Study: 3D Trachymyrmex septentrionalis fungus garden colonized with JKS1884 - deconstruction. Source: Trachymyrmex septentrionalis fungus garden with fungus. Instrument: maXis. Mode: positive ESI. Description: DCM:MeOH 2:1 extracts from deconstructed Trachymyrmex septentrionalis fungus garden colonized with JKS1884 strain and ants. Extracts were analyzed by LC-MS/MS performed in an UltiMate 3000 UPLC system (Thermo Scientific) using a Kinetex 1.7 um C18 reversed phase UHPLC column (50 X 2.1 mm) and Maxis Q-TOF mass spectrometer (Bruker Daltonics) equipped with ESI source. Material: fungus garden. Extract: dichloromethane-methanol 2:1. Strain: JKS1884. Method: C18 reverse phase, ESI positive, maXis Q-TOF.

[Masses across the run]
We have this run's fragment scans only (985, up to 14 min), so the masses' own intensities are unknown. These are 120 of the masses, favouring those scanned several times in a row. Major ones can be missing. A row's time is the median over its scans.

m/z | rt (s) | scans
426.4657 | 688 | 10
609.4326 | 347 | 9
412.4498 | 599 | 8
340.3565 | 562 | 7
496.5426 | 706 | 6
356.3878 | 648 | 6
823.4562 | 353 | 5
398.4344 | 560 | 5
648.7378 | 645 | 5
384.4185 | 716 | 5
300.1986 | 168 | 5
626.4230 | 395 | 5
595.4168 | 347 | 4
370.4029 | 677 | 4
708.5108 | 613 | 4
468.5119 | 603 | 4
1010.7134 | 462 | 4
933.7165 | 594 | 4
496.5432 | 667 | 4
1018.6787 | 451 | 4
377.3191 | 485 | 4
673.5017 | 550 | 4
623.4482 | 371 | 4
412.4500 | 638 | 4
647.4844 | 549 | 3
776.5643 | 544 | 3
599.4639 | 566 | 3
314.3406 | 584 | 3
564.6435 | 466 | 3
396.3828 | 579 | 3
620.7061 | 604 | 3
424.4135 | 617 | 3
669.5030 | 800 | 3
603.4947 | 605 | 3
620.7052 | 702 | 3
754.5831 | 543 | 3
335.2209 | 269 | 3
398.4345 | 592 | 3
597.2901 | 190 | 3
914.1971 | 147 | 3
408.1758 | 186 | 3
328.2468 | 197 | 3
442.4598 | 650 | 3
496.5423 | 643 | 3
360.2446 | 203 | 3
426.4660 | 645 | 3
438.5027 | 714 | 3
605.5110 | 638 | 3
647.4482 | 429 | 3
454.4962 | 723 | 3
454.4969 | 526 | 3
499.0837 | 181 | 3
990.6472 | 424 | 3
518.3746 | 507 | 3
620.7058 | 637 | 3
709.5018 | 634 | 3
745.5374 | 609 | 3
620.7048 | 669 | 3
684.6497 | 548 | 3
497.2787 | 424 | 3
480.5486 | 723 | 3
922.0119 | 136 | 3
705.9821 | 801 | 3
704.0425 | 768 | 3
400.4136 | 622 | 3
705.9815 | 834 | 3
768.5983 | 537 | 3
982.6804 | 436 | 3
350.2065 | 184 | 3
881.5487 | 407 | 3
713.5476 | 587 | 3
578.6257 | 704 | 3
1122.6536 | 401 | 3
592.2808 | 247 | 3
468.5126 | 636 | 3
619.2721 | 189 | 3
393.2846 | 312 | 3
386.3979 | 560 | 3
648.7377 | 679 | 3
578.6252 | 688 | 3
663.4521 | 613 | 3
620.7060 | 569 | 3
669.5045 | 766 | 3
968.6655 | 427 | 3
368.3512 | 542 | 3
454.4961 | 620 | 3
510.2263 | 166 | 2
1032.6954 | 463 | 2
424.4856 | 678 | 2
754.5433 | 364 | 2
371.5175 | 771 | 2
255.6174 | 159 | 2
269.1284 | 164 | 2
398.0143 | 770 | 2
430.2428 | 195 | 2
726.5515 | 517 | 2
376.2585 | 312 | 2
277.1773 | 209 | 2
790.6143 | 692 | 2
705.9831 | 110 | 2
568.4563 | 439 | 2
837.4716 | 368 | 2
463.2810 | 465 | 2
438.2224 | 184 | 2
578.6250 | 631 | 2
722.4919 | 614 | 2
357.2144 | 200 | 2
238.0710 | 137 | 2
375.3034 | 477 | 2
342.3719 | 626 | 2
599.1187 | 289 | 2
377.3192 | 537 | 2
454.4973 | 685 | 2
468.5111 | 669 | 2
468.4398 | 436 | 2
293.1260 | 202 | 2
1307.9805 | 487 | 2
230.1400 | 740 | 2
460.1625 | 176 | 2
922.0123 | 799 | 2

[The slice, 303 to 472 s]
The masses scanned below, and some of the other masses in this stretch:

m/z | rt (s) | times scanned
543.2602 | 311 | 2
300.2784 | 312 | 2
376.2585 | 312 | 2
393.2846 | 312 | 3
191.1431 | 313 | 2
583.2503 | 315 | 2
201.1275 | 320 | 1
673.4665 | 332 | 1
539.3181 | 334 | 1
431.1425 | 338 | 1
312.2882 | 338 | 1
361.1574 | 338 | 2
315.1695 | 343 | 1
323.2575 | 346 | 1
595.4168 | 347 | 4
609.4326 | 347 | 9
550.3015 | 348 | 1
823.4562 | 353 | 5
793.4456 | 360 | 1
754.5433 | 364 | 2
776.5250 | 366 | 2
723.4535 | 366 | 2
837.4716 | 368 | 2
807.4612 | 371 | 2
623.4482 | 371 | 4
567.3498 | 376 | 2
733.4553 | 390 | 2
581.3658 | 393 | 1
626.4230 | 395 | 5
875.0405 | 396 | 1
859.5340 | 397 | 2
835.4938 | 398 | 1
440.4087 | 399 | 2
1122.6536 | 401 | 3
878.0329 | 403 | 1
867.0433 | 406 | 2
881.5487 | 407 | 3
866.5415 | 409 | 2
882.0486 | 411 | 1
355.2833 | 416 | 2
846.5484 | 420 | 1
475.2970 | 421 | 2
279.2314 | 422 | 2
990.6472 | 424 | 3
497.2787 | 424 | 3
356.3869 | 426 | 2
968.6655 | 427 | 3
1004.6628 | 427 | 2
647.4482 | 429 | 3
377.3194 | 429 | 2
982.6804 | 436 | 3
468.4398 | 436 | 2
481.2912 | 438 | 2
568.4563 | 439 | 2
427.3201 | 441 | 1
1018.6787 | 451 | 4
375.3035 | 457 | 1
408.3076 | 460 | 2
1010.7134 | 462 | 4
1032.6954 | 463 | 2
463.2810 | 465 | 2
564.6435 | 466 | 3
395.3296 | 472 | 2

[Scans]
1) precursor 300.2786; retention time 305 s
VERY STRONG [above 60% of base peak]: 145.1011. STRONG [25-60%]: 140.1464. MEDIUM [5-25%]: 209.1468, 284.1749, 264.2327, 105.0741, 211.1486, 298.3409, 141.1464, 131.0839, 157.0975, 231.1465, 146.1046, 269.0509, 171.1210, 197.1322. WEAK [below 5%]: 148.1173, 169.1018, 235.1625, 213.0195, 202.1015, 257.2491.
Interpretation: No annotation.

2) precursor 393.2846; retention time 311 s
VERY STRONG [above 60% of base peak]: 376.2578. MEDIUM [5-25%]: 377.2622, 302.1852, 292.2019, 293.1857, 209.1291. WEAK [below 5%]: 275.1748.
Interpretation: Best ion formula, uncertain: C21H37N4O3+. This ion alone may not settle the call.

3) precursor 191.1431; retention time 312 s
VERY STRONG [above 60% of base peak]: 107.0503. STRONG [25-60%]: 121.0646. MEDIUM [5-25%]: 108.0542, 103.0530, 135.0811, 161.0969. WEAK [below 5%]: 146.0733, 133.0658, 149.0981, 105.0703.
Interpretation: Composition C13H19O+; not identified further. A better scan would help confirm this.
Peak assignments: 161.0969 C11H13O+; 135.0811 C9H11O+; 133.0658 C9H9O+; 121.0646 C8H9O+; 107.0503 C7H7O+

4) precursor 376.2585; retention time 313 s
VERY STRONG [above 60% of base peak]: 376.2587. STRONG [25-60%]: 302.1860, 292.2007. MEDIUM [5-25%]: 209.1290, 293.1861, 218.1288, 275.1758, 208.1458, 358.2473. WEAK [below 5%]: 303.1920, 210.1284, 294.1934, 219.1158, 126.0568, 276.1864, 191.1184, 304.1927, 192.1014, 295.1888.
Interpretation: Likely CC(C)(C)C(=O)Nc1cc(NC(=O)C(C)(C)C)cc(NC(=O)C(C)(C)C)c1 (C21H33N3O3, [M+H]+).
Peak assignments: 376.2587 C21H34N3O3+ (precursor); 302.1860 C17H24N3O2+; 294.1934 C16H26N2O3+•; 293.1861 C16H25N2O3+; 275.1758 C16H23N2O2+ from *c1cc(NC(=O)C(C)(C)C)cc(NC(=O)C(C)(C)C)c1; 218.1288 C12H16N3O+; 209.1290 C11H17N2O2+; 208.1458 C11H18N3O+; 191.1184 C11H15N2O+
Chance of each structure for C21H33N3O3 [M+H]+: CC(C)(C)C(=O)Nc1cc(NC(=O)C(C)(C)C)cc(NC(=O)C(C)(C)C)c1: 70%; something else: 30%

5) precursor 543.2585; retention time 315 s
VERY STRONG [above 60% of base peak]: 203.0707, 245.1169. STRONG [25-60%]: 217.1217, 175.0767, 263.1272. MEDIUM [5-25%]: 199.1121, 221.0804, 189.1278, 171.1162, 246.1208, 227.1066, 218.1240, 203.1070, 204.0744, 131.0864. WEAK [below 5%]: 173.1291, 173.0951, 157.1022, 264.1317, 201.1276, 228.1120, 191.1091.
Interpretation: Best ion formula, uncertain: C30H39O9+.
Peak assignments: 263.1272 C15H19O4+; 245.1169 C15H17O3+; 227.1066 C15H15O2+; 221.0804 C12H13O4+; 217.1217 C14H17O2+; 203.1070 C13H15O2+; 203.0707 C12H11O3+; 199.1121 C14H15O+; 189.1278 C13H17O+; 175.0767 C11H11O2+; 171.1162 C13H15+; 157.1022 C12H13+; 131.0864 C10H11+
Chance of each structure for C30H40O10 [M+H-H2O]+: aspergilloid A, CC(C)C1CCC2=C(C(=O)OC2)C1C=C(CO)C(=O)OCC1(O)CCC(C(C)C)C2C=C(C(=O)O)COC(=O)C21: 6%; CC(C)C1CCC(O)(COC(=O)C2=CC3C(C(C)C)CCC4(CO4)C3C(=O)OC2)C2C(=O)OCC(C(=O)O)=CC12: 4%; something else: 90%

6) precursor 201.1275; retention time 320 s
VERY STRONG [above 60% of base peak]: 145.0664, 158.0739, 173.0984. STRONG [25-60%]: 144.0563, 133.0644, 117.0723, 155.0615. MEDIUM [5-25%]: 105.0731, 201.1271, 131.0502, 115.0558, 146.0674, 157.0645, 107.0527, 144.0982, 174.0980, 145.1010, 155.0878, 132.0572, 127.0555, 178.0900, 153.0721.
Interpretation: Best ion formula, uncertain: C14H17O+. This spectrum alone may not be enough to confirm it. Some main peaks are unassigned, so the spectrum may be mixed.

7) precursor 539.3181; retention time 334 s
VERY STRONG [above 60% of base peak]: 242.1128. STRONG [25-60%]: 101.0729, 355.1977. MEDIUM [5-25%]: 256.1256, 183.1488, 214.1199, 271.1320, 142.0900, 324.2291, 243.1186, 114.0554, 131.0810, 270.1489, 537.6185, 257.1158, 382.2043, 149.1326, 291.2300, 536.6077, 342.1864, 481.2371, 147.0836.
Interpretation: Small ions: 149.1326 C11H17+, 131.0810 C5H11N2O2+, 114.0554 C5H8NO2+.

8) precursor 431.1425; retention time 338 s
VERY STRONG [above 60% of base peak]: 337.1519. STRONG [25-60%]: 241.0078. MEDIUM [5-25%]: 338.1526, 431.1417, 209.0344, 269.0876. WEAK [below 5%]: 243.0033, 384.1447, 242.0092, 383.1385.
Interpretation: [M+Na]+ of C20H28N2O3S2; a weak lead is bis(methylthio)silvatin, CSC1C(=O)N(C)C(Cc2ccc(OCC=C(C)C)cc2)(SC)C(=O)N1C or something close to it.
Peak assignments: 431.1417 C20H28N2NaO3S2+ (precursor); 337.1519 C18H22N2NaO3+; 243.0033 C10H8N2NaS2+; 241.0078 C7H10N2NaO2S2+

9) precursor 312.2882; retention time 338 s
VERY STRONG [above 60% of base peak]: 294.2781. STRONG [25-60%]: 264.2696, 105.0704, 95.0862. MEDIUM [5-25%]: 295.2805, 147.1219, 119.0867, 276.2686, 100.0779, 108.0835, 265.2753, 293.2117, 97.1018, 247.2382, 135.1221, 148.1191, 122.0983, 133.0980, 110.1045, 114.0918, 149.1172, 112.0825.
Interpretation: Tentatively the lipid SPB 19:2;O2 (C19H37NO2, [M+H]+).
Peak assignments: 294.2781 C19H36NO+; 276.2686 C19H34N+; 264.2696 C18H34N+; 119.0867 C9H11+; 114.0918 C6H12NO+; 105.0704 C8H9+; 97.1018 C7H13+; 95.0862 C7H11+

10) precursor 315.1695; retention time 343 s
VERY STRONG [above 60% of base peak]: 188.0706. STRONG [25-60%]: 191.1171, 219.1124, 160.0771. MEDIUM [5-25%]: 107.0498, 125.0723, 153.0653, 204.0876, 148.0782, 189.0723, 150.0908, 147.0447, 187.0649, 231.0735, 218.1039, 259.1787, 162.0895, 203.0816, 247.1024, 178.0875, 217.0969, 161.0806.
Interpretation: C18H23N2O3+; most likely C18H22N2O3 as [M+H]+. No structure assigned.
Peak assignments: 219.1124 C12H15N2O2+; 217.0969 C12H13N2O2+; 203.0816 C11H11N2O2+; 188.0706 C11H10NO2+; 178.0875 C10H12NO2+; 153.0653 C7H9N2O2+; 150.0908 C9H12NO+; 147.0447 C9H7O2+; 107.0498 C7H7O+

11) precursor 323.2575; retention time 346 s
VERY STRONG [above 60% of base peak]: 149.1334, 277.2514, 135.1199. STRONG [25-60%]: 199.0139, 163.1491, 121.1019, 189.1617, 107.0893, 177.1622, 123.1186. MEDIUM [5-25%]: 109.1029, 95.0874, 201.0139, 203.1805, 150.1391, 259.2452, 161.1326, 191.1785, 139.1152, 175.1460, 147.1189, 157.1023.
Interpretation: Composition C20H35O3+; not identified further. A better scan would help confirm this.

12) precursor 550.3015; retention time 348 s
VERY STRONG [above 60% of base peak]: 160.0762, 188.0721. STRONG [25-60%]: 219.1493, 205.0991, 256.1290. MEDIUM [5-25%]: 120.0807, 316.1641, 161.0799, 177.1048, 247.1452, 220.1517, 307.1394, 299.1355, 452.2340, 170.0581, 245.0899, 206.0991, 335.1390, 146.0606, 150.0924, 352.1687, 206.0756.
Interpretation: C30H40N5O5+; most likely C30H39N5O5 as [M+H]+. No structure assigned.
Peak assignments: 452.2340 C29H30N3O2+; 335.1390 C20H19N2O3+; 307.1394 C14H19N4O4+; 299.1355 C12H19N4O5+; 256.1290 C11H18N3O4+; 247.1452 C14H19N2O2+; 219.1493 C13H19N2O+; 160.0762 C10H10NO+; 150.0924 C9H12NO+; 146.0606 C9H8NO+; 120.0807 C8H10N+

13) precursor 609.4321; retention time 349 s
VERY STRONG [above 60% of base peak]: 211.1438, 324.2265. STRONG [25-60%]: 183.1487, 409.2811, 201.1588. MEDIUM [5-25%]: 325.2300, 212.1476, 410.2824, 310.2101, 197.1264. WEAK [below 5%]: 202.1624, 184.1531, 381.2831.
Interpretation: C31H57N6O6+; most likely C31H56N6O6 as [M+H]+. No structure assigned.
Peak assignments: 409.2811 C21H37N4O4+; 310.2101 C11H28N5O5+; 211.1438 C11H19N2O2+; 183.1487 C10H19N2O+
Chance of each structure for C31H56N6O6 [M+H]+: CCC(C)C(NC(=O)C1CCCN1)C(=O)NC(CC(C)C)C(=O)NC(C)(C)C(=O)N1CCCC1C(=O)NC(CO)C(C)C: 13%; something else: 87%

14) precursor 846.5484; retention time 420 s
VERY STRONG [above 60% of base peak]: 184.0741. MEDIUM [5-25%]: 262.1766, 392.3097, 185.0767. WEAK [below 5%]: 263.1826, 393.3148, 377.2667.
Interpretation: [M+H]+ of C44H80NO12P; a weak lead is CCCCCCC=CCCCCCCCC(=O)OCC(COP(=O)([O-])OCC[N+](C)(C)C)OC(=O)CCCC=CCC1C(O)CC(O)OC1C=CC(O)CCCCC or something close to it.
Peak assignments: 184.0741 C5H15NO4P+

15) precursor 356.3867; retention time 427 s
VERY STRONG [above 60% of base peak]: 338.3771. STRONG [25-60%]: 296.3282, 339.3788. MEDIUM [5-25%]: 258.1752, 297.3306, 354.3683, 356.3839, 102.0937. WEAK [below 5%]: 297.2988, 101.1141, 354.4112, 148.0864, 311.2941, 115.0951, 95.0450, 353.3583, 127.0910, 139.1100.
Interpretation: C23H50NO+; most likely C23H49NO as [M+H]+. No structure assigned. A better scan would help confirm this.
Peak assignments: 338.3771 C23H48N+

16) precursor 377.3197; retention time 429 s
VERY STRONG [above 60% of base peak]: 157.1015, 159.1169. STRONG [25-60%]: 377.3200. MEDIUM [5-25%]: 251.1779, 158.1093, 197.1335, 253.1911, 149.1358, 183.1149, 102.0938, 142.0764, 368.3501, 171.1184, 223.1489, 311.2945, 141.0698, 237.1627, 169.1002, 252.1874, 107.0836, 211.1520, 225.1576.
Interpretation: C28H41+; most likely C28H44O2 as [M+H-2H2O]+. No structure assigned. A better scan would help confirm this.
Peak assignments: 377.3200 C28H41+ (precursor); 223.1489 C17H19+; 197.1335 C15H17+; 159.1169 C12H15+; 158.1093 C12H14+•; 157.1015 C12H13+; 141.0698 C11H9+
Chance of each structure: 1alpha-hydroxyvitamin D2, C=C1C(=CC=C2CCCC3(C)C2CCC3C(C)C=CC(C)C(C)C)CC(O)CC1O as [M+H-2H2O]+: 34%; Cc1c2c(cc3c1CCC1(C)C3CCC1C(C)C=CC(C)C(C)C)CCC=C2 as [M+H]+: 4%; something else: 62%

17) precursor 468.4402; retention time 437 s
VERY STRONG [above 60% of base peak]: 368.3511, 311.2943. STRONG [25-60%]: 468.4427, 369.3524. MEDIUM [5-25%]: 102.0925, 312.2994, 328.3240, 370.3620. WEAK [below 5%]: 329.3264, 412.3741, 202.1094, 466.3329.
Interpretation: Ranked ion formulas (unconfirmed): C29H58NO3+, score 0.77. Top candidate: [M+H]+ of C29H57NO3. If C29H58NO3+: fragment formulas: 368.3511 C23H46NO2+, 311.2943 C20H39O2+.

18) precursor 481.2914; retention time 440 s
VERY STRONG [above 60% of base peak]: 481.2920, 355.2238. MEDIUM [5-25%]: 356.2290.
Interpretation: C28H42NaO5+; most likely C28H42O5 as [M+Na]+. No structure assigned.
Peak assignments: 481.2920 C28H42NaO5+ (precursor); 355.2238 C21H32NaO3+

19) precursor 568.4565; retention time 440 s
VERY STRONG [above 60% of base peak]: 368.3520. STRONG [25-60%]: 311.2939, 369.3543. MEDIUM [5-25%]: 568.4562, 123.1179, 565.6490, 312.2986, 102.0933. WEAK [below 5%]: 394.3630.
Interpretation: C33H62NO6+; most likely C33H61NO6 as [M+H]+. No structure assigned.
Peak assignments: 568.4562 C33H62NO6+ (precursor); 368.3520 C23H46NO2+; 311.2939 C20H39O2+; 123.1179 C9H15+
Chance of each structure for C33H61NO6 [M+H]+: CCCCCCCCCCCCCCCCCC(=O)OCCN1C(C)(C)CC(OC(=O)CCC(=O)O)CC1(C)C (in silico): 21%; something else: 79%

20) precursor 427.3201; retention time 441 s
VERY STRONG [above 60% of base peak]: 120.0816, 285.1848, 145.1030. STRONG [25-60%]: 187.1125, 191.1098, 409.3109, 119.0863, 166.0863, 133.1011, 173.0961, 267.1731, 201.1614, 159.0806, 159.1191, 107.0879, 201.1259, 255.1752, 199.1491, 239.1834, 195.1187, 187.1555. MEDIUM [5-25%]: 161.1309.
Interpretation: Precursor loses H2O to 409.3109. Small ions: 133.1011 C10H13+, 120.0816 C8H10N+, 119.0863 C9H11+.

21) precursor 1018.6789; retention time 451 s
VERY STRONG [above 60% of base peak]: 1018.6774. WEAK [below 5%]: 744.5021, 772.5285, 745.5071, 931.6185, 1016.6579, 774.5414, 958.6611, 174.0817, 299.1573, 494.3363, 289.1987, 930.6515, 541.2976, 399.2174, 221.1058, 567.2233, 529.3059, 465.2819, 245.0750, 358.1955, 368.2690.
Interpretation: [M+H-H2O]+ of C53H93N7O13; probably Surfactin C, CC(C)CCCCCCCCCC1CC(O)=NC(CCC(=O)O)C(O)=NC(CC(C)C)C(O)=NC(CC(C)C)C(O)=NC(C(C)C)C(O)=NC(CC(=O)O)C(O)=NC(CC(C)C)C(O)=NC(CC(C)C)C(=O)O1 or a near isomer. A better scan would help confirm this.
Peak assignments: 1018.6774 C53H92N7O12+ (precursor); 958.6611 C51H88N7O10+; 931.6185 C49H83N6O11+; 299.1573 C9H23N4O7+; 289.1987 C11H25N6O3+; 221.1058 C12H15NO3+•
Chance of each structure for C53H93N7O13 [M+H-H2O]+: Surfactin C, CC(C)CCCCCCCCCC1CC(O)=NC(CCC(=O)O)C(O)=NC(CC(C)C)C(O)=NC(CC(C)C)C(O)=NC(C(C)C)C(O)=NC(CC(=O)O)C(O)=NC(CC(C)C)C(O)=NC(CC(C)C)C(=O)O1: 21%; something else: 79%

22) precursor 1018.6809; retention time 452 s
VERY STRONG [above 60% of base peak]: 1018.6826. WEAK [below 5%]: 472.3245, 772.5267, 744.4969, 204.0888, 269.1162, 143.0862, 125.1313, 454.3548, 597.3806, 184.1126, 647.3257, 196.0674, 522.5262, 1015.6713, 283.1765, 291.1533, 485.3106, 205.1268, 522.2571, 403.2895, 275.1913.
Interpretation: [M+H-H2O]+ of C53H93N7O13; probably Surfactin C, CC(C)CCCCCCCCCC1CC(O)=NC(CCC(=O)O)C(O)=NC(CC(C)C)C(O)=NC(CC(C)C)C(O)=NC(C(C)C)C(O)=NC(CC(=O)O)C(O)=NC(CC(C)C)C(O)=NC(CC(C)C)C(=O)O1 or a near isomer. A better scan would help confirm this.
Peak assignments: 1018.6826 C53H92N7O12+ (precursor); 772.5267 C42H70N5O8+; 647.3257 C27H47N6O12+; 204.0888 C9H10N5O+; 184.1126 C13H14N+; 143.0862 C11H11+
Chance of each structure for C53H93N7O13 [M+H-H2O]+: Surfactin C, CC(C)CCCCCCCCCC1CC(O)=NC(CCC(=O)O)C(O)=NC(CC(C)C)C(O)=NC(CC(C)C)C(O)=NC(C(C)C)C(O)=NC(CC(=O)O)C(O)=NC(CC(C)C)C(O)=NC(CC(C)C)C(=O)O1: 21%; something else: 79%

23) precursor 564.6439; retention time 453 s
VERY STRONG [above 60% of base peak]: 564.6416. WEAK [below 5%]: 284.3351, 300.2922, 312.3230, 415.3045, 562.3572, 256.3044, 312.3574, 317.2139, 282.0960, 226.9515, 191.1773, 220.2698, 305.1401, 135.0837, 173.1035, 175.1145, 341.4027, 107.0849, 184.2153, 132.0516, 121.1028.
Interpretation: Best ion formula, uncertain: C39H82N+. A better scan would help confirm this.

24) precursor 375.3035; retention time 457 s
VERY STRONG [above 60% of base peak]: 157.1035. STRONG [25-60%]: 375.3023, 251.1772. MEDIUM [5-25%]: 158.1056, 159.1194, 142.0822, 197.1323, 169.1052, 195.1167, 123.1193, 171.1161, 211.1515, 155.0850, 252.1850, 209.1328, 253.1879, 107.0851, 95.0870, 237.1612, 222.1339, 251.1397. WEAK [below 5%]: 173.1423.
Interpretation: Best ion formula, uncertain: C28H39+. This ion alone may not settle the call. Some main peaks are unassigned, so the spectrum may be mixed.

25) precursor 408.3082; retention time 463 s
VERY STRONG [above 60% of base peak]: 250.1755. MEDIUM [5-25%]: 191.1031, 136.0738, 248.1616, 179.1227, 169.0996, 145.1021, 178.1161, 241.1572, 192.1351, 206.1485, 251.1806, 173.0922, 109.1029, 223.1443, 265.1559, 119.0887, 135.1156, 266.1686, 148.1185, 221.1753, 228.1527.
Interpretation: Best ion formula, uncertain: C22H43NNaO4+. A better scan would help confirm this.

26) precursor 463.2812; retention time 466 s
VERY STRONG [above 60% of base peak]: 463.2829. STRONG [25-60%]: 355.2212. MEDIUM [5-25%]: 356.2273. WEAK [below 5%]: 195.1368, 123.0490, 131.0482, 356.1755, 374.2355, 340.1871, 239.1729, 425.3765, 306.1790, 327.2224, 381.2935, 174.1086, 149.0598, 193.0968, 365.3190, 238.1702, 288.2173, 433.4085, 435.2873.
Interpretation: Best ion formula, uncertain: C28H40NaO4+. A better scan would help confirm this.

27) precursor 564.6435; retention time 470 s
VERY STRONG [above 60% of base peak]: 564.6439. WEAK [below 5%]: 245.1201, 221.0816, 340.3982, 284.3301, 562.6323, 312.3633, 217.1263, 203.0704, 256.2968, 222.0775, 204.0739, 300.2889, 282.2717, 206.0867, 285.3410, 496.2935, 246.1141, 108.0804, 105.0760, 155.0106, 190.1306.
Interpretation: Best ion formula, uncertain: C39H82N+.

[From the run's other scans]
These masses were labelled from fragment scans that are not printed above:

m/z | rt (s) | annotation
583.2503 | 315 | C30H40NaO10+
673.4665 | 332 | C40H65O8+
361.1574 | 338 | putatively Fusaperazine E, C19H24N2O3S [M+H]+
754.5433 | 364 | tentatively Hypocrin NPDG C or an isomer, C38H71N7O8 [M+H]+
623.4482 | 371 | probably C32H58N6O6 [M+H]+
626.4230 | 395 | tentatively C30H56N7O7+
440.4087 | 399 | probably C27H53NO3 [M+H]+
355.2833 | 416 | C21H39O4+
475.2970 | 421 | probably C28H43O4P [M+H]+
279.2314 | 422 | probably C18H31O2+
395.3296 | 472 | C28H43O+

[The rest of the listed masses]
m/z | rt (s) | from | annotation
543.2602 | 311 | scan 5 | tentatively C30H39O9+
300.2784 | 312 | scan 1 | unassigned
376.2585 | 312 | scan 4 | likely CC(C)(C)C(=O)Nc1cc(NC(=O)C(C)(C)C)cc(NC(=O)C(C)(C)C)c1, C21H33N3O3 [M+H]+, usually a lab contaminant
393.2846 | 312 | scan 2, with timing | probably [M+NH4]+ of the molecule that gives 376.2585 (C21H33N3O3), usually a lab contaminant
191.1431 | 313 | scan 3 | probably C13H19O+
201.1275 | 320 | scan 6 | tentatively C14H17O+ (the spectrum may be mixed)
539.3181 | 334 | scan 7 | unassigned
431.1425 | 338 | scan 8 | tentatively bis(methylthio)silvatin or an isomer, C20H28N2O3S2 [M+Na]+
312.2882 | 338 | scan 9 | tentatively SPB 19:2;O2, C19H37NO2 [M+H]+
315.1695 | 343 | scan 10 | probably C18H22N2O3 [M+H]+
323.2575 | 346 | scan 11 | probably C20H35O3+
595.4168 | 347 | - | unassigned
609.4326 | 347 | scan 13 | probably C31H56N6O6 [M+H]+
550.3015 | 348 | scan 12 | probably C30H39N5O5 [M+H]+
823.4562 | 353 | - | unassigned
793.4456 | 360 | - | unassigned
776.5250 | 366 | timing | probably [M+Na]+ of the molecule that gives 754.5433 (tentatively Hypocrin NPDG C or an isomer)
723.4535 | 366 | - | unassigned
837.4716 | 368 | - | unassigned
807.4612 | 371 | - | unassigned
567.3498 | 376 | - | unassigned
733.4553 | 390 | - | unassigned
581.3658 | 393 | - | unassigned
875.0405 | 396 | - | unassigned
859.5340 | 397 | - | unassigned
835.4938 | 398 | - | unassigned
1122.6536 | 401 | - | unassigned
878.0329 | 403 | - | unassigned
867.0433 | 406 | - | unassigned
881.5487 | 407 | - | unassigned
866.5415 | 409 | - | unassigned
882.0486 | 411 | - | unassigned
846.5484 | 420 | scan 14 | tentatively CCCCCCC=CCCCCCCCC(=O)OCC(COP(=O)([O-])OCC[N+](C)(C)C)OC(=O)CCCC=CCC1C(O)CC(O)OC1C=CC(O)CCCCC or an isomer, C44H80NO12P [M+H]+
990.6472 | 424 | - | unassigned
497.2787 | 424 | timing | probably [M+Na]+ of the molecule that gives 475.2970 (C28H43O4P)
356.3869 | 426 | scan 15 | probably C23H49NO [M+H]+
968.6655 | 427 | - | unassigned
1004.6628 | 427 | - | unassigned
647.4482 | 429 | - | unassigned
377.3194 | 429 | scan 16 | probably C28H44O2 [M+H-2H2O]+
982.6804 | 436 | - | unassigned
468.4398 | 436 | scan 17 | unassigned
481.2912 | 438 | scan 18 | probably C28H42O5 [M+Na]+
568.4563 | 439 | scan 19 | probably C33H61NO6 [M+H]+
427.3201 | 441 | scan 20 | unassigned
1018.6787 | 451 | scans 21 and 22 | likely Surfactin C or an isomer, C53H93N7O13 [M+H-H2O]+
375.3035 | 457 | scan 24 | tentatively C28H39+ (the spectrum may be mixed)
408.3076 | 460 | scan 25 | tentatively C22H43NNaO4+
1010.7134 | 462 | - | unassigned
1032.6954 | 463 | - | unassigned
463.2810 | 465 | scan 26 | tentatively C28H40NaO4+
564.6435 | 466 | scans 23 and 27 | tentatively C39H82N+

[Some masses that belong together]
- At 312 s, 2 masses probably come from one molecule, likely CC(C)(C)C(=O)Nc1cc(NC(=O)C(C)(C)C)cc(NC(=O)C(C)(C)C)c1 (C21H33N3O3), usually a lab contaminant: 376.2585 [M+H]+ and 393.2846 [M+NH4]+.
- At 364 s, 2 masses probably come from one molecule, tentatively Hypocrin NPDG C or an isomer (C38H71N7O8): 754.5433 [M+H]+ and 776.5250 [M+Na]+.
- At 421 s, 2 masses probably come from one molecule, C28H43O4P: 475.2970 [M+H]+ and 497.2787 [M+Na]+.